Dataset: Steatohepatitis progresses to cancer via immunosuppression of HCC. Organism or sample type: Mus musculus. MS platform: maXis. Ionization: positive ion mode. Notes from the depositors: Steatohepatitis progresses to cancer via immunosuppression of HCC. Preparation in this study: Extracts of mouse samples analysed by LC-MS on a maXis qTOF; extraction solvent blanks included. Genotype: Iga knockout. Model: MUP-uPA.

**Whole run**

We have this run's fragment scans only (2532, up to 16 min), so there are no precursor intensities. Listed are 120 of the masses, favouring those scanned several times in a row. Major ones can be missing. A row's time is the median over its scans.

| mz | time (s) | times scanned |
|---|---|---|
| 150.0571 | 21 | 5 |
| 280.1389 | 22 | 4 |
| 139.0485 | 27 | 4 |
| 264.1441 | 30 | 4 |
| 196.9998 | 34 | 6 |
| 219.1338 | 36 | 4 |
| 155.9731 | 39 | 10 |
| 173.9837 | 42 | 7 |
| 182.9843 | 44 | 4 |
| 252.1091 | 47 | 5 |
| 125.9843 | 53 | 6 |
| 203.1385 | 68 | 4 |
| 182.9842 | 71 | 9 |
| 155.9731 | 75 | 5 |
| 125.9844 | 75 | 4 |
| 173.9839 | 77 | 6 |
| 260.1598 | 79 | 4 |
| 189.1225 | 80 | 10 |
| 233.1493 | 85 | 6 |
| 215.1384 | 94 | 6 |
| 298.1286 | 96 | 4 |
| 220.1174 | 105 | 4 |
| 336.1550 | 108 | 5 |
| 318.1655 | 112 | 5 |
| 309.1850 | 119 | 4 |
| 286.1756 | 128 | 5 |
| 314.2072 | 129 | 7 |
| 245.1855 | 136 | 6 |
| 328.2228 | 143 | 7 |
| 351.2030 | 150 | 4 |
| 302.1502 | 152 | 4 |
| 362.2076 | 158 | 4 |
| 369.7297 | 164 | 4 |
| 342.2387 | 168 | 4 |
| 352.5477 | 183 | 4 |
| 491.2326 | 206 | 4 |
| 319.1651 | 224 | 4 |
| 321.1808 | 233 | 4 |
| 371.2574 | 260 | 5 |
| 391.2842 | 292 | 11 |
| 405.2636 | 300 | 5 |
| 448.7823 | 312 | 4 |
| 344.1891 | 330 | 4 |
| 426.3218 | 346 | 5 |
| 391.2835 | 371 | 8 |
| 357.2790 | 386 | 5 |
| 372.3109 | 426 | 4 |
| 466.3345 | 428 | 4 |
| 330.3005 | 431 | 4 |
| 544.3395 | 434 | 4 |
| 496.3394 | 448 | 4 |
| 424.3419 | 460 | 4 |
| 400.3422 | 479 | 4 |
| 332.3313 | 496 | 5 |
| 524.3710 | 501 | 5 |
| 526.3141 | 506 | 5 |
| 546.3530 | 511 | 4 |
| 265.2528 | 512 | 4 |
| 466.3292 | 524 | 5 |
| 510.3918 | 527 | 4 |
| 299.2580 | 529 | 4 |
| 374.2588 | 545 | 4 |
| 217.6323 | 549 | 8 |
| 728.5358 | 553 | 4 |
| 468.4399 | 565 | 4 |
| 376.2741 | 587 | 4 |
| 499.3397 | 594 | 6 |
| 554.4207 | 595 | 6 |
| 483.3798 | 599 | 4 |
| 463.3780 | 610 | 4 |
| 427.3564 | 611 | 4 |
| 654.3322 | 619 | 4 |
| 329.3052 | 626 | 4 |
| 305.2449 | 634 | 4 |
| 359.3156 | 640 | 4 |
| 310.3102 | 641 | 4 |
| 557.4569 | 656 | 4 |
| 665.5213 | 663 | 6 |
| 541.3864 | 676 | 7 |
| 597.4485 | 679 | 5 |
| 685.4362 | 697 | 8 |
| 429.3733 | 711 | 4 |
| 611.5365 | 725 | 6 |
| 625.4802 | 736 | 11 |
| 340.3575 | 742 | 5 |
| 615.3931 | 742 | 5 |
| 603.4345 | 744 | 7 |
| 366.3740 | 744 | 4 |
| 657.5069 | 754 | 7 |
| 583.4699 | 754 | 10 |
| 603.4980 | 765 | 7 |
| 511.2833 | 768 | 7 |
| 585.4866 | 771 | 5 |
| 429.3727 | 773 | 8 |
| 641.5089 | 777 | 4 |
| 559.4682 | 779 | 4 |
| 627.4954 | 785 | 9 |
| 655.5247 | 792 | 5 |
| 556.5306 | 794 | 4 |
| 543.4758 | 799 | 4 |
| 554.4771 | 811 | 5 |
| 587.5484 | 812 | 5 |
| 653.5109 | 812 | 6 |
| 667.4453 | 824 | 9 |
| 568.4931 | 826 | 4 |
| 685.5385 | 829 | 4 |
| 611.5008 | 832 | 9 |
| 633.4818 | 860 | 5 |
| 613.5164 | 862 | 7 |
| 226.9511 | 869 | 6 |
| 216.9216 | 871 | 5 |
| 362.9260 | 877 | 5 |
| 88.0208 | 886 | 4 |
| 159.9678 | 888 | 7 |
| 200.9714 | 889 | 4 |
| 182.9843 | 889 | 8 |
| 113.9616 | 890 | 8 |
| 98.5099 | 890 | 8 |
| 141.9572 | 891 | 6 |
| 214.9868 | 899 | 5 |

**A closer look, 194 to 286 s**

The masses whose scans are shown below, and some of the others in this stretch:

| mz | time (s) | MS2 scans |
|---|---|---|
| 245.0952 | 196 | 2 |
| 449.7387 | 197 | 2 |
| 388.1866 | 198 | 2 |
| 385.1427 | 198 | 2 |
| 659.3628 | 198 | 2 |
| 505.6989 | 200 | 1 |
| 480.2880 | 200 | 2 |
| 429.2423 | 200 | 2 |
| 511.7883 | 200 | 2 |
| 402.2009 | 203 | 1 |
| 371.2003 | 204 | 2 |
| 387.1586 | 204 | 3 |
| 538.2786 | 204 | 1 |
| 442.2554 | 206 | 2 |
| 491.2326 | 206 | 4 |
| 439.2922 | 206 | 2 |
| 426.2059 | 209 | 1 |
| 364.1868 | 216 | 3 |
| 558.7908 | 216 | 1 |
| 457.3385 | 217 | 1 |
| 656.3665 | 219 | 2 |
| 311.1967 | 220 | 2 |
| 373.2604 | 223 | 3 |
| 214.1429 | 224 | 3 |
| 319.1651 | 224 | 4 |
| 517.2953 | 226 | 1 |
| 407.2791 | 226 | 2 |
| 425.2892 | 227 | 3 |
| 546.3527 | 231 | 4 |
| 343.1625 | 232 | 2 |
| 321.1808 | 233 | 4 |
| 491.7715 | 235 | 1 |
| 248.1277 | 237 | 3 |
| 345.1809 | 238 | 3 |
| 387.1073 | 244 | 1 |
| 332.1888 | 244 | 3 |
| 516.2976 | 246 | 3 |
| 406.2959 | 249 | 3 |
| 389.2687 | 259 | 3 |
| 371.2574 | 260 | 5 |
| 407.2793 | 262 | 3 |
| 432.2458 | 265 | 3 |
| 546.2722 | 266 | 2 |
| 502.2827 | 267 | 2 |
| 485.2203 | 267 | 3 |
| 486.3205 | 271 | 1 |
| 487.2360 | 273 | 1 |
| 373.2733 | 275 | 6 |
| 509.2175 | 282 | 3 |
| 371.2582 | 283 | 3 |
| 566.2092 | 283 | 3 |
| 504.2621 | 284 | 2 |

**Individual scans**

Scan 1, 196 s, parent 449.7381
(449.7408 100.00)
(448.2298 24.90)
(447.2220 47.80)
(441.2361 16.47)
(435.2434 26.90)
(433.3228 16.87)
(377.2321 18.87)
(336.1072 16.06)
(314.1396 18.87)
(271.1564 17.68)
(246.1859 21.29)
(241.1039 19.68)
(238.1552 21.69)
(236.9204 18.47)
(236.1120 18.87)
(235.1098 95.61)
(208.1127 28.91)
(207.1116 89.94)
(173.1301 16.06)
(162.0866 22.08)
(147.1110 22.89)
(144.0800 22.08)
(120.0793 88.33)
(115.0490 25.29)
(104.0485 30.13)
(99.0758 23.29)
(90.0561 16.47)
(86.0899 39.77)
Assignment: By mass alone: 144.0800 C10H10N+, 115.0490 C4H7N2O2+. No confident formula. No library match.

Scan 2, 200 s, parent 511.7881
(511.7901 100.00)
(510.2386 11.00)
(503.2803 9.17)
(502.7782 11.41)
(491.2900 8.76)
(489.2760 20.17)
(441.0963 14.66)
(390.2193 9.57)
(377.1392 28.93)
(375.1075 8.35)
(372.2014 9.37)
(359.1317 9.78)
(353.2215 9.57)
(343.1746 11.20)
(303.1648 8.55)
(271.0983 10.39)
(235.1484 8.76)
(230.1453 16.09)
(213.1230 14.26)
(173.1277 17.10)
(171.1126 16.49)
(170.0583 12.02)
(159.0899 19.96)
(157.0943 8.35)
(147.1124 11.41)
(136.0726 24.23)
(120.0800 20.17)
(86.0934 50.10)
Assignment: By mass alone: 147.1124 C6H15N2O2+, 120.0800 C8H10N+. Possible markers: 120.0800 (phenylalanine immonium). No confident formula. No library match.

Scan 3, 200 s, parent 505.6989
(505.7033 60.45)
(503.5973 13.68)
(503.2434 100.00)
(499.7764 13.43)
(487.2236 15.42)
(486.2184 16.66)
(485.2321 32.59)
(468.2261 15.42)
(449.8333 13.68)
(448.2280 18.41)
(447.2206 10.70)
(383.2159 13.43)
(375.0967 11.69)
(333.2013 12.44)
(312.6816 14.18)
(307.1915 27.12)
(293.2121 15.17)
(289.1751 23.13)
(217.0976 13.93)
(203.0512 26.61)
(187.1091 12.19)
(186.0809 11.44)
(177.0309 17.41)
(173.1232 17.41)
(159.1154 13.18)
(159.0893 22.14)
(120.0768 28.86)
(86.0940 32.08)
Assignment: No confident formula. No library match.

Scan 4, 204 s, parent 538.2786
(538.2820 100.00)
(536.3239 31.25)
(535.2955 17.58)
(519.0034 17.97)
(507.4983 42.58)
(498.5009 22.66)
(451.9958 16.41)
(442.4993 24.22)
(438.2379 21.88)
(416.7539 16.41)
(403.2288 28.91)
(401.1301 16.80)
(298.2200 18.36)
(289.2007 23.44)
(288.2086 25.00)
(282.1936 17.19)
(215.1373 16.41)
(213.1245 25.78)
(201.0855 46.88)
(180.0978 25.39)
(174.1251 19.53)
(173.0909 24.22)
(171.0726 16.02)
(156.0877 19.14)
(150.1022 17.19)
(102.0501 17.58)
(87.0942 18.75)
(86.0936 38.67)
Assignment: Ion formula probably C26H45NNaO7S+. Another ion of the same compound would help confirm this.

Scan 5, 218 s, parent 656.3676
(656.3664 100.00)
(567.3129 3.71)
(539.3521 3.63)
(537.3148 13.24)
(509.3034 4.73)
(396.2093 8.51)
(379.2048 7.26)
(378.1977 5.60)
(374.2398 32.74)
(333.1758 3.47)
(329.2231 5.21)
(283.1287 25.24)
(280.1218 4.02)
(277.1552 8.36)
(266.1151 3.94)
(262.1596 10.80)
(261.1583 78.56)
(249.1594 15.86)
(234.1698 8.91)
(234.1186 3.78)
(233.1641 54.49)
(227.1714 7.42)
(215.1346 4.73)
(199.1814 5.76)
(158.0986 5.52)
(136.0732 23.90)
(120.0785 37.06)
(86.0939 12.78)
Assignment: Ion C34H50N5O8+, likely [M+H]+ of C34H49N5O8; structure open.
Structure candidates for C34H49N5O8 [M+H]+, most likely first: CC(C)CC(NC(=O)C(N)Cc1ccccc1)C(=O)NC(CC(C)C)C(=O)NC(Cc1ccc(O)cc1)C(=O)NC(C(=O)O)C(C)O (in silico): 0.11; none of these: 0.89
Peaks: 199.1814 = C11H23N2O+; 233.1641 = C14H21N2O+; 234.1186 = C7H16N5O4+; 249.1594 = C14H21N2O2+; 277.1552 = C15H21N2O3+; 283.1287 = C13H19N2O5+; 329.2231 = C20H29N2O2+; 333.1758 = C13H25N4O6+; 374.2398 = C16H32N5O5+; 378.1977 = C14H28N5O7+; 379.2048 = C16H31N2O8+; 396.2093 = C14H30N5O8+; 537.3148 = C28H45N2O8+ (loss of C6H5N3); 656.3664 = C34H50N5O8+ (precursor)

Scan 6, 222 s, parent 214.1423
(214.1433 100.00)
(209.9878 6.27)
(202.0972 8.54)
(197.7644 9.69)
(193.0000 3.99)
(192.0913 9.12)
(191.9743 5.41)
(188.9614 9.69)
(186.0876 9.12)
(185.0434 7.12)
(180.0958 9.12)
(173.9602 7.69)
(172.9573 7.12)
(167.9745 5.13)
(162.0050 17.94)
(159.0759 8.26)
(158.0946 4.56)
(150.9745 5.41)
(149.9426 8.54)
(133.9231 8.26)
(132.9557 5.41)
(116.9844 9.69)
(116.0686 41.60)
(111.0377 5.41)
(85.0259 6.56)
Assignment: The ion is C11H20NO3+. This scan alone may not settle the call.

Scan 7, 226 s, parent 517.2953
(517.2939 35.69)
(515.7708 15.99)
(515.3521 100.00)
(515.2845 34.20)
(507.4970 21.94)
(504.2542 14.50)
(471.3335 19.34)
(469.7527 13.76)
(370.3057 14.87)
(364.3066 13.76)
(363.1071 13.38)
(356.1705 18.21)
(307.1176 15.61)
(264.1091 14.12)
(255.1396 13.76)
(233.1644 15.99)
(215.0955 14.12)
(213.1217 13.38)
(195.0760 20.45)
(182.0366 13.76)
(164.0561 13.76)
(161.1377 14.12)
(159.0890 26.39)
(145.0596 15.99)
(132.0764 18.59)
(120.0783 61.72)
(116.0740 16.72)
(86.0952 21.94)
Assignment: By mass alone: 145.0596 C5H9N2O3+, 86.0952 C5H12N+. Possible markers: 86.0952 (leucine or isoleucine immonium). No confident formula. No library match.

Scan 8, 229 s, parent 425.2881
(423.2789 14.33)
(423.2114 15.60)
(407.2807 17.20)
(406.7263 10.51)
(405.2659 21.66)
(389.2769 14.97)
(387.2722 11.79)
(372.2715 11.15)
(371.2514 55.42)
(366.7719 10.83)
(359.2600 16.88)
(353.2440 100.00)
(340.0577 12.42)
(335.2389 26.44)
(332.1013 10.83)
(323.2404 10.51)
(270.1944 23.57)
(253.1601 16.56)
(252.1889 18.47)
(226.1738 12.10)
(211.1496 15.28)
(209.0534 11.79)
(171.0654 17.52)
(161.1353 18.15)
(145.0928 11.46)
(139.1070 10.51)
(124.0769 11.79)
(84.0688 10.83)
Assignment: Ion C24H41O6+, likely [M+H]+ of C24H40O6; structure open. Much of the strong signal is not assigned to this ion.

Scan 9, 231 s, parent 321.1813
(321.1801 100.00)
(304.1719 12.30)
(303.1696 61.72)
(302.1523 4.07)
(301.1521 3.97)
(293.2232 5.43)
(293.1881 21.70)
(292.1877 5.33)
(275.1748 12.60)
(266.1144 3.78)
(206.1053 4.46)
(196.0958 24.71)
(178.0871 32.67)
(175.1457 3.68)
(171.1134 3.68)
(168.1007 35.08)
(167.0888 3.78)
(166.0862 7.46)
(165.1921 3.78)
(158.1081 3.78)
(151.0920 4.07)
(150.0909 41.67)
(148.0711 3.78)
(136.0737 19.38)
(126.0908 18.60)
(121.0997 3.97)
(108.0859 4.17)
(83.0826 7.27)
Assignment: Ion C17H25N2O4+, likely [M+H]+ of C17H24N2O4; structure open.
Peaks: 126.0908 = C7H12NO+ (loss of C10H13NO3); 150.0909 = C9H12NO+ (loss of C8H13NO3); 166.0862 = C9H12NO2+ (loss of C8H13NO2); 168.1007 = C9H14NO2+ (loss of C8H11NO2); 171.1134 = C8H15N2O2+ (loss of C9H10O2); 178.0871 = C10H12NO2+ (loss of C7H13NO2); 196.0958 = C10H14NO3+ (loss of C7H11NO); 275.1748 = C16H23N2O2+ (loss of CH2O2); 303.1696 = C17H23N2O3+ (loss of H2O); 321.1801 = C17H25N2O4+ (precursor)

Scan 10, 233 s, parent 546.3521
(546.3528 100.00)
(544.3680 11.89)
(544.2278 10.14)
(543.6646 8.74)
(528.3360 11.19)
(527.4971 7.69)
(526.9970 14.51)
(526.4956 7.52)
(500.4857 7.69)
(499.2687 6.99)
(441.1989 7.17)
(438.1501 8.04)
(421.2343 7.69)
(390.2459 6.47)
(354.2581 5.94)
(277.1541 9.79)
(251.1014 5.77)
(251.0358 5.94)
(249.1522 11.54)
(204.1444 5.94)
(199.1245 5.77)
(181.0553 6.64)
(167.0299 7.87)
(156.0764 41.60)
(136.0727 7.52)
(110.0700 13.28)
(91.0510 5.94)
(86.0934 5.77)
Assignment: Ion formula probably C30H48N3O6+. This scan alone may not settle the call.

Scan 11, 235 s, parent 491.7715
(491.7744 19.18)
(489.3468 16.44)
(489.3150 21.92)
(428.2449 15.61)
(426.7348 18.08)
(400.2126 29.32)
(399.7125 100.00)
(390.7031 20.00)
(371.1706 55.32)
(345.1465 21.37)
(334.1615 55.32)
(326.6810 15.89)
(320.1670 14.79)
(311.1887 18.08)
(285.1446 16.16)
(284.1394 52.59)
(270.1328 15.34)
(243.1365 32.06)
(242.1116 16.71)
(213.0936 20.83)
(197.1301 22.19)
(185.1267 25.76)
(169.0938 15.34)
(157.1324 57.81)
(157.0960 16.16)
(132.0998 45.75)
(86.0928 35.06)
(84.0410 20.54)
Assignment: No confident formula. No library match.

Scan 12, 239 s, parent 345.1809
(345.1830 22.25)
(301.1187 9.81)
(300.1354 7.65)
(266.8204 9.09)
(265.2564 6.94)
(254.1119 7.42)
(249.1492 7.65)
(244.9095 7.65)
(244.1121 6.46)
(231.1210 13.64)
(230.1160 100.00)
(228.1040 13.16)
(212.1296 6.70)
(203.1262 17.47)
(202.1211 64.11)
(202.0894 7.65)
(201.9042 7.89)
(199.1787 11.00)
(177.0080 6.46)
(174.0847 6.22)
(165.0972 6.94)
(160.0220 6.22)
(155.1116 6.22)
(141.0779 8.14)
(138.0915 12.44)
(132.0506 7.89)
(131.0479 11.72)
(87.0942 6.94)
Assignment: Ion C19H25N2O4+, likely [M+H]+ of C19H24N2O4; structure open.
Peaks: 131.0479 = C9H7O+; 138.0915 = C8H12NO+; 202.1211 = C13H16NO+ (loss of C6H9NO3); 230.1160 = C14H16NO2+ (loss of C5H9NO2); 244.1121 = C18H14N+; 249.1492 = C15H21O3+ (loss of C4H4N2O); 301.1187 = C16H17N2O4+ (loss of C3H8); 345.1830 = C19H25N2O4+ (precursor)

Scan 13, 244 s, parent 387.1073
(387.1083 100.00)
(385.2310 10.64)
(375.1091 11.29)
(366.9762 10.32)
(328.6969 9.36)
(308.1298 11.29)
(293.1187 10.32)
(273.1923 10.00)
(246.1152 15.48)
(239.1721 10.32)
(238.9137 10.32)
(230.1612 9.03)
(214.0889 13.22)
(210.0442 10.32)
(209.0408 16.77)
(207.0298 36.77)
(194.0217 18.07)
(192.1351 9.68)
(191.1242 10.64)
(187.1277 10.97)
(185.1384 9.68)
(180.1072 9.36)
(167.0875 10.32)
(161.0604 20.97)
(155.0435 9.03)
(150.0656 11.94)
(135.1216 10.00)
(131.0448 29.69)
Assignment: The ion is C20H19O8+. This scan alone may not settle the call.

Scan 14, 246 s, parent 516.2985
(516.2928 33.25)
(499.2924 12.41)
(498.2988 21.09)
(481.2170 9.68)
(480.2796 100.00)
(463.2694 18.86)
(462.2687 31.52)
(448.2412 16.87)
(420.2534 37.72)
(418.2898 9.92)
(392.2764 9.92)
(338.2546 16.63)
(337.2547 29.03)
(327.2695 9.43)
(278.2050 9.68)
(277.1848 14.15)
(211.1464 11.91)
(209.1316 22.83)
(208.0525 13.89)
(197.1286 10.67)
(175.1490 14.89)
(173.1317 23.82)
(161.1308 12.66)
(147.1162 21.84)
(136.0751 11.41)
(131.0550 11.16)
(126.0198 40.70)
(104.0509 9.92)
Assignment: Ion C26H46NO7S+, likely [M+H]+ of C26H45NO7S; structure open. Class: Steroids and steroid derivatives.
Structure candidates for C26H45NO7S [M+H]+, most likely first: taurohyocholic acid, CC(CCC(=O)NCCS(=O)(=O)O)C1CCC2C3C(O)C(O)C4CC(O)CCC4(C)C3CCC12C: 0.07; CC(CCC(=O)NCCS(=O)(=O)O)C1CCC2C3(O)CCC4CC(O)CCC4(C)C3CC(O)C12C: 0.07; none of these: 0.86
Peaks: 136.0751 = C8H10NO+; 147.1162 = C11H15+; 173.1317 = C13H17+; 175.1490 = C13H19+; 208.0525 = C14H8O2+•; 209.1316 = C16H17+; 211.1464 = C16H19+; 337.2547 = C21H37OS+ (loss of C5H9NO6); 338.2546 = C16H36NO6+ (loss of C10H10OS); 462.2687 = C26H40NO4S+ (loss of 3 H2O); 463.2694 = C23H43O7S+ (loss of C3H3N); 480.2796 = C26H42NO5S+ (loss of 2 H2O); 499.2924 = C26H45NO6S+•; 516.2928 = C26H46NO7S+ (precursor)

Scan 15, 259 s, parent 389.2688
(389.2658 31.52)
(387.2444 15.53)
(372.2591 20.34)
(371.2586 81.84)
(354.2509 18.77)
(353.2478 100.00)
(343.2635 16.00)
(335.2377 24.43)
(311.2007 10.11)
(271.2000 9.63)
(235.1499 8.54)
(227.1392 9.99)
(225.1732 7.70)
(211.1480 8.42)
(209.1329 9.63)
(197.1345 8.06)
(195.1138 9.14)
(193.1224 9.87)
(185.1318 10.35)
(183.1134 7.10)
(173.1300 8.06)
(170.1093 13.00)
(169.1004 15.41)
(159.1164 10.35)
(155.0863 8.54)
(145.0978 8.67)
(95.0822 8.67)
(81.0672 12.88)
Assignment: The ion is C24H37O4+. Class: Steroids and steroid derivatives.
Peaks: 155.0863 = C12H11+; 159.1164 = C12H15+; 169.1004 = C13H13+; 170.1093 = C13H14+•; 185.1318 = C14H17+; 193.1224 = C12H17O2+ (loss of C12H20O2); 209.1329 = C16H17+; 211.1480 = C16H19+ (loss of C8H18O4); 311.2007 = C21H27O2+; 335.2377 = C24H31O+ (loss of 3 H2O); 343.2635 = C23H35O2+ (loss of CH2O2); 353.2478 = C24H33O2+ (loss of 2 H2O); 371.2586 = C24H35O3+ (loss of H2O); 389.2658 = C24H37O4+ (precursor)

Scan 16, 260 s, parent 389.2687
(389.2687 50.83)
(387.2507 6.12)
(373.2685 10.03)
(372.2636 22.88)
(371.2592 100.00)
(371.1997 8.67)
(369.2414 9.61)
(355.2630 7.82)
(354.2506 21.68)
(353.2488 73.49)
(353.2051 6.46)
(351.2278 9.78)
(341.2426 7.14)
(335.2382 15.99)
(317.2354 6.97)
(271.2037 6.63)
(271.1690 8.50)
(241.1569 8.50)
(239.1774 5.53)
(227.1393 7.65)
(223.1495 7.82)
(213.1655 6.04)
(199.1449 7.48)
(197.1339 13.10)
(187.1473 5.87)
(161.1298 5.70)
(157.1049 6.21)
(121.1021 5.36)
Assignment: The ion is C24H37O4+. Class: Steroids and steroid derivatives.
Structure candidates, most likely first: 3beta-Hydroxy-11-oxo-5beta-chol-8-en-24-oic Acid, CC(CCC(=O)O)C1CCC2C3=C(C(=O)CC21C)C1(C)CCC(O)CC1CC3 as [M+H]+: 0.04; 3,12-Diketocholanic acid, CC(CCC(=O)O)C1CCC2C3CCC4CC(=O)CCC4(C)C3CC(=O)C12C as [M+H]+: 0.04; 3beta,7alpha,12alpha-Trihydroxychol-5-en-24-oic Acid, CC(CCC(=O)O)C1CCC2C3C(O)C=C4CC(O)CCC4(C)C3CC(O)C12C as [M+H-H2O]+: 0.03; none of these: 0.89
Peaks: 121.1021 = C9H13+; 187.1473 = C14H19+; 241.1569 = C17H21O+ (loss of C7H16O3); 271.1690 = C18H23O2+ (loss of C6H14O2); 271.2037 = C19H27O+ (loss of C5H10O3); 335.2382 = C24H31O+ (loss of 3 H2O); 353.2488 = C24H33O2+ (loss of 2 H2O); 371.2592 = C24H35O3+ (loss of H2O); 389.2687 = C24H37O4+ (precursor)

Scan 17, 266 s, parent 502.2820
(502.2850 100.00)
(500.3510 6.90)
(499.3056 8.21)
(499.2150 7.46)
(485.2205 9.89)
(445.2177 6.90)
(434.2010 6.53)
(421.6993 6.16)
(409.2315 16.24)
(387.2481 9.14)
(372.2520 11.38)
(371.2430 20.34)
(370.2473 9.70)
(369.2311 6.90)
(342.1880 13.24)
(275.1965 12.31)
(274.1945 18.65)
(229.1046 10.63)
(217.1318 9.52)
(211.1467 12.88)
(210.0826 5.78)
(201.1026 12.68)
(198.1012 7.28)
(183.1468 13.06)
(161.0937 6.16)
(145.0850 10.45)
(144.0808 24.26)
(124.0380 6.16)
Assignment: Ion formula probably C26H40N5O3S+. This scan alone may not settle the call.
Peaks: 144.0808 = C10H10N+; 161.0937 = C9H11N3+•; 201.1026 = C12H13N2O+; 210.0826 = C10H14N2OS+•; 211.1467 = C16H19+; 229.1046 = C15H17S+; 274.1945 = C13H28N3OS+; 342.1880 = C21H28NOS+ (loss of C5H12N4O2); 369.2311 = C18H33N4O2S+ (loss of C8H7NO); 370.2473 = C22H32N3O2+ (loss of C4H8N2OS); 371.2430 = C21H31N4O2+ (loss of C5H9NOS); 372.2520 = C23H34NO3+ (loss of C3H6N4S); 387.2481 = C23H35N2OS+ (loss of C3H5N3O2); 409.2315 = C25H33N2OS+ (loss of CH7N3O2); 502.2850 = C26H40N5O3S+ (precursor)

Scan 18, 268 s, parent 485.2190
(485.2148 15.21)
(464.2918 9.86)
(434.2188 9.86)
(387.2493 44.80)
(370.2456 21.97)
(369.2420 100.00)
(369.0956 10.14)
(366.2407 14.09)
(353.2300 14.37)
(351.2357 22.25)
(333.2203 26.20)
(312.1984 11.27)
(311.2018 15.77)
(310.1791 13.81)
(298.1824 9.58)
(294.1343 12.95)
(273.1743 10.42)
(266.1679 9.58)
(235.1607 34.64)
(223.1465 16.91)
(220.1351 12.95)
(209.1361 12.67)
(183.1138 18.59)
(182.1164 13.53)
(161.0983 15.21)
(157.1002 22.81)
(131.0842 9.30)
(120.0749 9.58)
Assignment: The ion is C24H37O8S+.

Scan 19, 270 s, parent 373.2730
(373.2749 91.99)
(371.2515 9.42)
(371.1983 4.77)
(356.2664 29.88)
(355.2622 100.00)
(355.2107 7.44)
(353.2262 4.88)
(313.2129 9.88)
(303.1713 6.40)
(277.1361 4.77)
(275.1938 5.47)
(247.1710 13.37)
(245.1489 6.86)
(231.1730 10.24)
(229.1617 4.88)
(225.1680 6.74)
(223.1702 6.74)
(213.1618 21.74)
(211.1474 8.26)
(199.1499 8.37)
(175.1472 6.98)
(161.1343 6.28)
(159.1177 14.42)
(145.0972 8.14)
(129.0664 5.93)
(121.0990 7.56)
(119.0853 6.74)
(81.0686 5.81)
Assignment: The ion is C24H37O3+. Class: Steroids and steroid derivatives.
Peaks: 119.0853 = C9H11+; 159.1177 = C12H15+; 175.1472 = C13H19+ (loss of C11H18O3); 211.1474 = C16H19+ (loss of C8H18O3); 223.1702 = C14H23O2+ (loss of C10H14O); 231.1730 = C16H23O+ (loss of C8H14O2); 355.2622 = C24H35O2+ (loss of H2O); 373.2749 = C24H37O3+ (precursor)

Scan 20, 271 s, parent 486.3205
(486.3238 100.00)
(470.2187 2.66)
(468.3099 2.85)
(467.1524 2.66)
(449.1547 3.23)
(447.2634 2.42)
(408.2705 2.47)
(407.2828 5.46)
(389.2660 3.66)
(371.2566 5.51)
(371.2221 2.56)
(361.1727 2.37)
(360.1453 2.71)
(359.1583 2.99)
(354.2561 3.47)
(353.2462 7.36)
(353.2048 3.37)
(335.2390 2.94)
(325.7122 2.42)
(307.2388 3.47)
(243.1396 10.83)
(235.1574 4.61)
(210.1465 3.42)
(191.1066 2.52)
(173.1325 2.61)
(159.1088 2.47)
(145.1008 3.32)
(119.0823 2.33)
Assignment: Ion formula probably C29H44NO5+.

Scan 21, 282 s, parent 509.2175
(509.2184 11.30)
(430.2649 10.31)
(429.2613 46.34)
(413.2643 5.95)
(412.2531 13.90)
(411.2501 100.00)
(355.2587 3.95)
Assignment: Ion C24H38NaO8S+, likely [M+Na]+ of C24H38O8S; structure open. Class: Steroids and steroid derivatives.
Structure candidates for C24H38O8S [M+Na]+, most likely first: CC(CCC(=O)O)C1CCC2C3C(O)CC4CC(OS(=O)(=O)O)CCC4(C)C3CC(=O)C12C (in silico): 0.13; CC(CCC(=O)O)C1CCC2C3C(OS(=O)(=O)O)CC4CC(=O)CCC4(C)C3CC(O)C12C: 0.13; CC(CCC(=O)O)C1CCC2C3C(=O)CC4CC(O)CCC4(C)C3CC(OS(=O)(=O)O)C12C (in silico): 0.03; none of these: 0.71
Peaks: 411.2501 = C24H36NaO4+ (loss of H2O4S); 413.2643 = C24H38NaO4+ (loss of O4S); 429.2613 = C24H38NaO5+ (loss of SO3); 509.2184 = C24H38NaO8S+ (precursor)

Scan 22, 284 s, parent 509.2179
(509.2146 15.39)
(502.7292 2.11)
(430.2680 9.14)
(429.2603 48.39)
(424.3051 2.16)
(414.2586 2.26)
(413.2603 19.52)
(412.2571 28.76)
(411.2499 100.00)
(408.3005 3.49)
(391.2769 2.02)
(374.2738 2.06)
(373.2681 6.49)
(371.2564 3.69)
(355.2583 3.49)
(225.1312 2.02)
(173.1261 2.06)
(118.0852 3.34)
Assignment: Ion C24H38NaO8S+, likely [M+Na]+ of C24H38O8S; structure open. Class: Steroids and steroid derivatives.
Structure candidates for C24H38O8S [M+Na]+, most likely first: CC(CCC(=O)O)C1CCC2C3C(O)CC4CC(OS(=O)(=O)O)CCC4(C)C3CC(=O)C12C (in silico): 0.13; CC(CCC(=O)O)C1CCC2C3C(OS(=O)(=O)O)CC4CC(=O)CCC4(C)C3CC(O)C12C: 0.13; CC(CCC(=O)O)C1CCC2C3C(=O)CC4CC(O)CCC4(C)C3CC(OS(=O)(=O)O)C12C (in silico): 0.03; none of these: 0.71
Peaks: 411.2499 = C24H36NaO4+ (loss of H2O4S); 412.2571 = C24H37NaO4+•; 429.2603 = C24H38NaO5+ (loss of SO3); 509.2146 = C24H38NaO8S+ (precursor)

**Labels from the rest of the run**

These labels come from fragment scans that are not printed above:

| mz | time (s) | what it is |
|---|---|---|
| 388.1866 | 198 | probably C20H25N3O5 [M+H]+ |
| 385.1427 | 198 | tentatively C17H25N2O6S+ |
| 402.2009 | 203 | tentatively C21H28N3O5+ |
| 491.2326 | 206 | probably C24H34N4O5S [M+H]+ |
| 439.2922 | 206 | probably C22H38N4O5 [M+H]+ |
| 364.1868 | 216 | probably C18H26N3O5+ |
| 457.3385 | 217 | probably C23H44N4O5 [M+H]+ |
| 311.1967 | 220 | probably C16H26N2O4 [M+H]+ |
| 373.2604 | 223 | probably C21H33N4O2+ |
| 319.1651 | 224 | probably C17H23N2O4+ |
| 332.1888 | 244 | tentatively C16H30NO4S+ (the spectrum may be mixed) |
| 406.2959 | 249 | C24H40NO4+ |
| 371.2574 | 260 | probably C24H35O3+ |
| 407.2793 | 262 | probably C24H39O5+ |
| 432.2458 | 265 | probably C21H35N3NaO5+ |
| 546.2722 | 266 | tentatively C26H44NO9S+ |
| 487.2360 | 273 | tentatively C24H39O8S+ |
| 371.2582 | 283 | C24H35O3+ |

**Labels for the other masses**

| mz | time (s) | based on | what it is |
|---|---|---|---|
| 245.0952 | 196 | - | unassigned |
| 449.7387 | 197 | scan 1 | unassigned |
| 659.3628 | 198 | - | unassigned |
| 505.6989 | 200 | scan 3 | unassigned |
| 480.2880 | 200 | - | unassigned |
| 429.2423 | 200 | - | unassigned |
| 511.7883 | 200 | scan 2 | unassigned |
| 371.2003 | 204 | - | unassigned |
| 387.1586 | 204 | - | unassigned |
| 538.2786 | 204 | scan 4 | tentatively C26H45NNaO7S+ |
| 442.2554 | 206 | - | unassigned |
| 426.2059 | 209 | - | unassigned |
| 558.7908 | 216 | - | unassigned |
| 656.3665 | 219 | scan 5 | probably C34H49N5O8 [M+H]+ |
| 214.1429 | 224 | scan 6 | probably C11H20NO3+ |
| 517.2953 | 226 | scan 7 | unassigned |
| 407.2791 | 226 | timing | probably [M+H-H2O]+ of the molecule that gives 425.2892 (C24H40O6) |
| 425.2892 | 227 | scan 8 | probably C24H40O6 [M+H]+ (the spectrum may be mixed) |
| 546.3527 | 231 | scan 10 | tentatively C30H48N3O6+ |
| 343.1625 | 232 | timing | probably [M+Na]+ of the molecule that gives 321.1808 (C17H24N2O4) |
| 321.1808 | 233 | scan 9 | probably C17H24N2O4 [M+H]+ |
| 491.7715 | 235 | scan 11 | unassigned |
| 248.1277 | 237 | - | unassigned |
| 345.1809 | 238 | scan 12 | probably C19H24N2O4 [M+H]+ |
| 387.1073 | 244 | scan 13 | probably C20H19O8+ |
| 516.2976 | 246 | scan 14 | probably C26H45NO7S [M+H]+ |
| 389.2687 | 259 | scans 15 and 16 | C24H37O4+ |
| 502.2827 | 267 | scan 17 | tentatively C26H40N5O3S+ |
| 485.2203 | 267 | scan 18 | probably C24H37O8S+ |
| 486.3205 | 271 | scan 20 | tentatively C29H44NO5+ |
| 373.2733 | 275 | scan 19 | C24H37O3+ |
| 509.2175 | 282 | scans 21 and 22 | probably C24H38O8S [M+Na]+ |
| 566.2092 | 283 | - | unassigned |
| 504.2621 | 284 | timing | probably [M+NH4]+ of the molecule that gives 509.2175 (C24H38O8S) |

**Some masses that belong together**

- At 227 s, 2 masses probably come from one molecule, C24H40O6: 425.2892 [M+H]+ and 407.2791 [M+H-H2O]+.
- At 233 s, 2 masses probably come from one molecule, C17H24N2O4: 321.1808 [M+H]+ and 343.1625 [M+Na]+.
- At 282 s, 2 masses probably come from one molecule, C24H38O8S: 509.2175 [M+Na]+ and 504.2621 [M+NH4]+.